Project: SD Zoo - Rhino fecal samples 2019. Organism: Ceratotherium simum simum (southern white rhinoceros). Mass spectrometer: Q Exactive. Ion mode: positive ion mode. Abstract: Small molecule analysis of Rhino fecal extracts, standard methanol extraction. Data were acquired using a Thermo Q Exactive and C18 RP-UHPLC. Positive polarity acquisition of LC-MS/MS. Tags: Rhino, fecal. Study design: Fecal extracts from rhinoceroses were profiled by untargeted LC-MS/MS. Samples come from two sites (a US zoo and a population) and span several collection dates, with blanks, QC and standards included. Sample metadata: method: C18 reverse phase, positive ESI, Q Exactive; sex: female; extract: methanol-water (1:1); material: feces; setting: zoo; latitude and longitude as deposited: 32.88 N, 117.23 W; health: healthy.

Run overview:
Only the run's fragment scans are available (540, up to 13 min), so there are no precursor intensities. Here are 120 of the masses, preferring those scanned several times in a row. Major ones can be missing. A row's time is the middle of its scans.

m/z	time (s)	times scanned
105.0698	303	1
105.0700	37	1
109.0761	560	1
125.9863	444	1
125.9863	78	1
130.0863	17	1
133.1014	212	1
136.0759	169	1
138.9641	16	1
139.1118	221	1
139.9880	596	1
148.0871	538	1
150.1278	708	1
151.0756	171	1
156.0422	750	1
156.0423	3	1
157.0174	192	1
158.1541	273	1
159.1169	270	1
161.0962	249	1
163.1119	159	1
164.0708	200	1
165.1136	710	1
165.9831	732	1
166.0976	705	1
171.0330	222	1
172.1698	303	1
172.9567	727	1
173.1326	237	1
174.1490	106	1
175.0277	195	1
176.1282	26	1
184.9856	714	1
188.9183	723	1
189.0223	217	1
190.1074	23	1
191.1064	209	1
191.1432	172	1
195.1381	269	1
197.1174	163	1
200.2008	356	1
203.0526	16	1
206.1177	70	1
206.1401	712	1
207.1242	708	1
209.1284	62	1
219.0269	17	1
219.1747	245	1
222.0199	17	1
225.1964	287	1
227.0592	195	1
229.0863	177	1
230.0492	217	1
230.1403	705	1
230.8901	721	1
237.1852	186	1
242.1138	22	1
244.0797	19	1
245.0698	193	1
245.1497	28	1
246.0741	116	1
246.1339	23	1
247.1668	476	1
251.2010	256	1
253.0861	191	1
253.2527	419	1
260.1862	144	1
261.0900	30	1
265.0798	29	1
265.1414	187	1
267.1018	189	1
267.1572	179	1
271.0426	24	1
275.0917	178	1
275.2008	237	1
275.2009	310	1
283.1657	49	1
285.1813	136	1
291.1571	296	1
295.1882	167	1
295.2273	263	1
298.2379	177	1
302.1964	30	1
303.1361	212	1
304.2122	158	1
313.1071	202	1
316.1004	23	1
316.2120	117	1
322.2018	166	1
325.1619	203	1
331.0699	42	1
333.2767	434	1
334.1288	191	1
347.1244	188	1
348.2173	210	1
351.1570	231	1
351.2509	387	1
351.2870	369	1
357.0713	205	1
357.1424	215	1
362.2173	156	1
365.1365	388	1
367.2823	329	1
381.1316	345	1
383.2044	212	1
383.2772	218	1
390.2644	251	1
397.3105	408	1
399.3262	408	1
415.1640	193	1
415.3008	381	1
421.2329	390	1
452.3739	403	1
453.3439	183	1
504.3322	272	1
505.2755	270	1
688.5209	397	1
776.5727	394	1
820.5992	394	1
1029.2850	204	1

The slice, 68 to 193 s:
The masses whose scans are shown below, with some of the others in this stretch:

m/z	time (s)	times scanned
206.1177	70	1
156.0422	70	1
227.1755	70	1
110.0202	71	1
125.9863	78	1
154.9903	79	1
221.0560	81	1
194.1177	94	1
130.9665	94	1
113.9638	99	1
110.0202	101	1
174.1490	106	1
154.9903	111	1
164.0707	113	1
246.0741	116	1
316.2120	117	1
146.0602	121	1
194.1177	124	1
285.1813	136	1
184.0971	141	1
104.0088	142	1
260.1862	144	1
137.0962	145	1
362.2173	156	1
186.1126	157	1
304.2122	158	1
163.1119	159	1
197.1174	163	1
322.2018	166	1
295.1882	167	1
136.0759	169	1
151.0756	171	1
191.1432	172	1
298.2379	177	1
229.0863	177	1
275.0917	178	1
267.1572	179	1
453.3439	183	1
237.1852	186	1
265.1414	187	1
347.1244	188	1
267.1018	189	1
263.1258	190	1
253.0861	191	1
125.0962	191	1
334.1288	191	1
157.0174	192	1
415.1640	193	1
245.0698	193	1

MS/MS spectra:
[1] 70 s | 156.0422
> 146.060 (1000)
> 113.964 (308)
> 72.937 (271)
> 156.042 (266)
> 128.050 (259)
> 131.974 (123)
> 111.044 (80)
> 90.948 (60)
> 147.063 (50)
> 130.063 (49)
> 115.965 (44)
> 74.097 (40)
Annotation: The ion is C8H7NNaO+. This ion alone may not settle the call. Some main peaks are unassigned, so the spectrum may be mixed.

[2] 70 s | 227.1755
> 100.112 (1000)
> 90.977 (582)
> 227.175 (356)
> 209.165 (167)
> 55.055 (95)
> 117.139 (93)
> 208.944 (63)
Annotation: [M+H]+ of C12H22N2O2; best candidate, uncertain: 1,8-diazacyclotetradecane-2,7-dione, O=C1CCCCC(=O)NCCCCCCN1. Confidence 0.64.
Peak formulas, by exact mass:
- 55.055 C4H7+ (loss of C8H16N2O2)
- 100.112 C6H14N+ (loss of C6H9NO2)
- 117.139 C6H17N2+ (loss of C6H6O2)
- 209.165 C12H21N2O+ (loss of H2O)
- 227.175 C12H23N2O2+ precursor
Structure candidates for C12H22N2O2 [M+H]+, most likely first:
- 1,8-diazacyclotetradecane-2,7-dione, O=C1CCCCC(=O)NCCCCCCN1 0.64
- none of these 0.36

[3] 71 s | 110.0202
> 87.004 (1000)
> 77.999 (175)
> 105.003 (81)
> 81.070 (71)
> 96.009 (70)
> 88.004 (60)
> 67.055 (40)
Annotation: Reads as inorganic or metal-containing ion. This scan alone may not settle the call. Confidence 0.89.

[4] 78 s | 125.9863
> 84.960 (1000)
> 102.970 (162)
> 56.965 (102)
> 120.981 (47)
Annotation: Probably not a sample metabolite as such: calcium adduct ion, CaC3H4NO2+. Confidence 0.65.

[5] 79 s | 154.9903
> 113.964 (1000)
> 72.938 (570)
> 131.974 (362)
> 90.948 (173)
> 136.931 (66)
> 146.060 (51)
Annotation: Reads as inorganic or metal-containing ion. Confidence 0.80.

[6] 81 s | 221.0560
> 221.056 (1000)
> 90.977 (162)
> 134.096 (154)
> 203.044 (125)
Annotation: Ion formula probably C10H9N2O4+. This scan alone may not settle the call.

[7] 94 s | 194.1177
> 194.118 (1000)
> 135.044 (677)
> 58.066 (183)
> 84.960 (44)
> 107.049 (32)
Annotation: [M]+ of C11H16NO2; best candidate, uncertain: (4-carboxyphenyl)methyl-trimethylazanium, C[N+](C)(C)Cc1ccc(C(=O)O)cc1. Confidence 0.57.
Peak formulas, by exact mass:
- 58.066 C3H8N+ (loss of C8H8O2)
- 107.049 C7H7O+ (loss of C4H9NO)
- 135.044 C8H7O2+ (loss of C3H9N)
- 194.118 C11H16NO2+ precursor
Structure candidates for C11H16NO2 [M]+, most likely first:
- (4-carboxyphenyl)methyl-trimethylazanium, C[N+](C)(C)Cc1ccc(C(=O)O)cc1 0.57
- (3-carboxyphenyl)methyl-trimethylazanium, C[N+](C)(C)Cc1cccc(C(=O)O)c1 0.06
- none of these 0.37

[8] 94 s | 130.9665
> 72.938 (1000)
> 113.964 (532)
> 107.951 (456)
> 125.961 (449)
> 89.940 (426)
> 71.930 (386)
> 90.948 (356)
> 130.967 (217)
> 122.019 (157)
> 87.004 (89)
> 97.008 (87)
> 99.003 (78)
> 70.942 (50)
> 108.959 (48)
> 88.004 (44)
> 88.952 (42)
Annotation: Reads as inorganic or metal-containing ion. Confidence 0.80.

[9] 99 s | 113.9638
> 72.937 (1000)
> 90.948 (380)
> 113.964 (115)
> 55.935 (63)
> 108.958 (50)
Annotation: Reads as inorganic or metal-containing ion. Confidence 0.80.

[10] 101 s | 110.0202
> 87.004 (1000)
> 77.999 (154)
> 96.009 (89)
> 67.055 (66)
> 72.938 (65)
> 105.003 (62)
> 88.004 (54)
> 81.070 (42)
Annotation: Reads as inorganic or metal-containing ion. This scan alone may not settle the call. Confidence 0.89.

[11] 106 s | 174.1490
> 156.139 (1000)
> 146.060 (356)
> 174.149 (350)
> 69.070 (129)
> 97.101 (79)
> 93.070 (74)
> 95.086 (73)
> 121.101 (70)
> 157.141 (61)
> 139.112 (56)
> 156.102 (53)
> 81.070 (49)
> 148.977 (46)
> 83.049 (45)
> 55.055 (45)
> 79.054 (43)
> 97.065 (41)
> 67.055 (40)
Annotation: [M+H]+ of C9H19NO2; best candidate, uncertain: 9-aminononanoic acid, NCCCCCCCCC(=O)O. Confidence 0.65.
Peak formulas, by exact mass:
- 55.055 C4H7+ (loss of C5H13NO2)
- 67.055 C5H7+
- 69.070 C5H9+ (loss of C4H11NO2)
- 79.054 C6H7+
- 81.070 C6H9+
- 83.049 C5H7O+
- 93.070 C7H9+
- 95.086 C7H11+
- 97.065 C6H9O+
- 97.101 C7H13+ (loss of C2H7NO2)
- 121.101 C9H13+ (loss of 2 H2O + NH3)
- 139.112 C9H15O+ (loss of H2O + NH3)
- 156.139 C9H18NO+ (loss of H2O)
- 174.149 C9H20NO2+ precursor
Structure candidates for C9H19NO2 [M+H]+, most likely first:
- 9-aminononanoic acid, NCCCCCCCCC(=O)O 0.65
- none of these 0.35

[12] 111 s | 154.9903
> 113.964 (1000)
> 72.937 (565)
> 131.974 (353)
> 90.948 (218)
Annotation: Reads as inorganic or metal-containing ion. Confidence 0.80.

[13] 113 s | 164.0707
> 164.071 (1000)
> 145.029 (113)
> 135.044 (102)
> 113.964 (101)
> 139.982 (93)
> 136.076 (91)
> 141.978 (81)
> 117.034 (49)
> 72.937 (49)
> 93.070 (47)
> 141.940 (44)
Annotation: Ion formula probably C9H10NO2+. This scan alone may not settle the call.

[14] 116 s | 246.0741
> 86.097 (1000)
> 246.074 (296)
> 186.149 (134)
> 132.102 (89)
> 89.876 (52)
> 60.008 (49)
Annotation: Ranked ion formulas (unconfirmed): C6H17NO7P+ 0.45. Low-mass fragments fit 132.102 C6H14NO2+, 86.097 C5H12N+. Commonly read as 86.097 (leucine or isoleucine immonium), though other structures fit.

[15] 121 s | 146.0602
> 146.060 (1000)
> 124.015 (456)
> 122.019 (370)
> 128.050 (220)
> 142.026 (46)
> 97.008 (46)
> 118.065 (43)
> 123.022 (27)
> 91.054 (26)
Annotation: The ion is C9H8NO+.

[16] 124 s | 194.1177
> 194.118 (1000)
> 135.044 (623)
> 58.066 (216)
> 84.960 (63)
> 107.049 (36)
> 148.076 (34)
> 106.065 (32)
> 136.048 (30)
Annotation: [M]+ of C11H16NO2; best candidate, uncertain: (4-carboxyphenyl)methyl-trimethylazanium, C[N+](C)(C)Cc1ccc(C(=O)O)cc1. Confidence 0.57.
Peak formulas, by exact mass:
- 58.066 C3H8N+ (loss of C8H8O2)
- 106.065 C7H8N+ (loss of C4H8O2)
- 107.049 C7H7O+ (loss of C4H9NO)
- 135.044 C8H7O2+ (loss of C3H9N)
- 148.076 C9H10NO+ (loss of C2H6O)
- 194.118 C11H16NO2+ precursor
Structure candidates for C11H16NO2 [M]+, most likely first:
- (4-carboxyphenyl)methyl-trimethylazanium, C[N+](C)(C)Cc1ccc(C(=O)O)cc1 0.57
- (3-carboxyphenyl)methyl-trimethylazanium, C[N+](C)(C)Cc1cccc(C(=O)O)c1 0.06
- none of these 0.37

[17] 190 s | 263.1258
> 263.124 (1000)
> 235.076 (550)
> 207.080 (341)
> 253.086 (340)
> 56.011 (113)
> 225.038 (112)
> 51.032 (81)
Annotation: Ion formula probably C13H20NaO4+. This scan alone may not settle the call.

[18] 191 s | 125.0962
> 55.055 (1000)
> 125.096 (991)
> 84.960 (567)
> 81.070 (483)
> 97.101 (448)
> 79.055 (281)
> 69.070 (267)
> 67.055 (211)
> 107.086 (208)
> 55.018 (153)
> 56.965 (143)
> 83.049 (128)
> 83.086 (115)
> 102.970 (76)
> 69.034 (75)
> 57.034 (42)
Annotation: C8H13O+; most likely C8H12O as [M+H]+. No structure assigned. Confidence 0.79.
Peak formulas, by exact mass:
- 55.018 C3H3O+ (loss of C5H10)
- 55.055 C4H7+ (loss of C4H6O)
- 57.034 C3H5O+ (loss of C5H8)
- 67.055 C5H7+ (loss of C3H6O)
- 69.034 C4H5O+ (loss of C4H8)
- 69.070 C5H9+ (loss of C3H4O)
- 79.055 C6H7+ (loss of C2H6O)
- 81.070 C6H9+ (loss of C2H4O)
- 83.049 C5H7O+ (loss of C3H6)
- 83.086 C6H11+ (loss of C2H2O)
- 97.101 C7H13+ (loss of CO)
- 107.086 C8H11+ (loss of H2O)
- 125.096 C8H13O+ precursor

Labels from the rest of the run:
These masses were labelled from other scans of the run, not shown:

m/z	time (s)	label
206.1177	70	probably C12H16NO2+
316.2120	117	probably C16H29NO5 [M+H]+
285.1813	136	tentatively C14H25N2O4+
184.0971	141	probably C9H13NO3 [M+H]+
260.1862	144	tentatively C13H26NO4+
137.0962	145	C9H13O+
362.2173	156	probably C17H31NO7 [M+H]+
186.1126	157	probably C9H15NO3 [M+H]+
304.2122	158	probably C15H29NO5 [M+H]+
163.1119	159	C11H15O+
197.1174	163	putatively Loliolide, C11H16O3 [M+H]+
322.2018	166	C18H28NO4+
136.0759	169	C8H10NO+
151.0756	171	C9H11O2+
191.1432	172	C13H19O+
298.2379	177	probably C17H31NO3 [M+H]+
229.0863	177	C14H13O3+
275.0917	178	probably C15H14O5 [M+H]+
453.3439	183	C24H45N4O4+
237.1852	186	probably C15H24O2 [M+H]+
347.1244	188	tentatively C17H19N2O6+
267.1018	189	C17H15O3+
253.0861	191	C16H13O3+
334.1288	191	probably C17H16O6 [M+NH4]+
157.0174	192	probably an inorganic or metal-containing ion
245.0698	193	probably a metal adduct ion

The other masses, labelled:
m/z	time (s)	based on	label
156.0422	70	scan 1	probably C8H7NNaO+ (the spectrum may be mixed)
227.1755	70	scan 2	tentatively 1,8-diazacyclotetradecane-2,7-dione, C12H22N2O2 [M+H]+, usually a lab contaminant
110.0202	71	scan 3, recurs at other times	probably an inorganic or metal-containing ion (perhaps background, or a peak's tail)
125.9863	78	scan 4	probably a calcium adduct ion
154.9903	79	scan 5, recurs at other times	probably an inorganic or metal-containing ion (perhaps background, or a peak's tail)
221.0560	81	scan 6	tentatively C10H9N2O4+
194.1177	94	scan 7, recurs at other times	tentatively (4-carboxyphenyl)methyl-trimethylazanium, C11H16NO2 [M]+, usually a lab contaminant (perhaps background, or a peak's tail)
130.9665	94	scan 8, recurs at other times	probably an inorganic or metal-containing ion (perhaps background, or a peak's tail)
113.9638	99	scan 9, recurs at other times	probably an inorganic or metal-containing ion (perhaps background, or a peak's tail)
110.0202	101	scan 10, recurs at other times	probably an inorganic or metal-containing ion (perhaps background, or a peak's tail)
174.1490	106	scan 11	tentatively 9-aminononanoic acid, C9H19NO2 [M+H]+
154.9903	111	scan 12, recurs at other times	probably an inorganic or metal-containing ion (perhaps background, or a peak's tail)
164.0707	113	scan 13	tentatively C9H10NO2+
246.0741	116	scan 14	no label
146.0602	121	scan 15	probably C9H8NO+
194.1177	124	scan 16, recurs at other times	tentatively (4-carboxyphenyl)methyl-trimethylazanium, C11H16NO2 [M]+, usually a lab contaminant (perhaps background, or a peak's tail)
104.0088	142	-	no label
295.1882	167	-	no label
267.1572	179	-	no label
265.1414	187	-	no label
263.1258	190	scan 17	tentatively C13H20NaO4+
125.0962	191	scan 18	probably C8H12O [M+H]+
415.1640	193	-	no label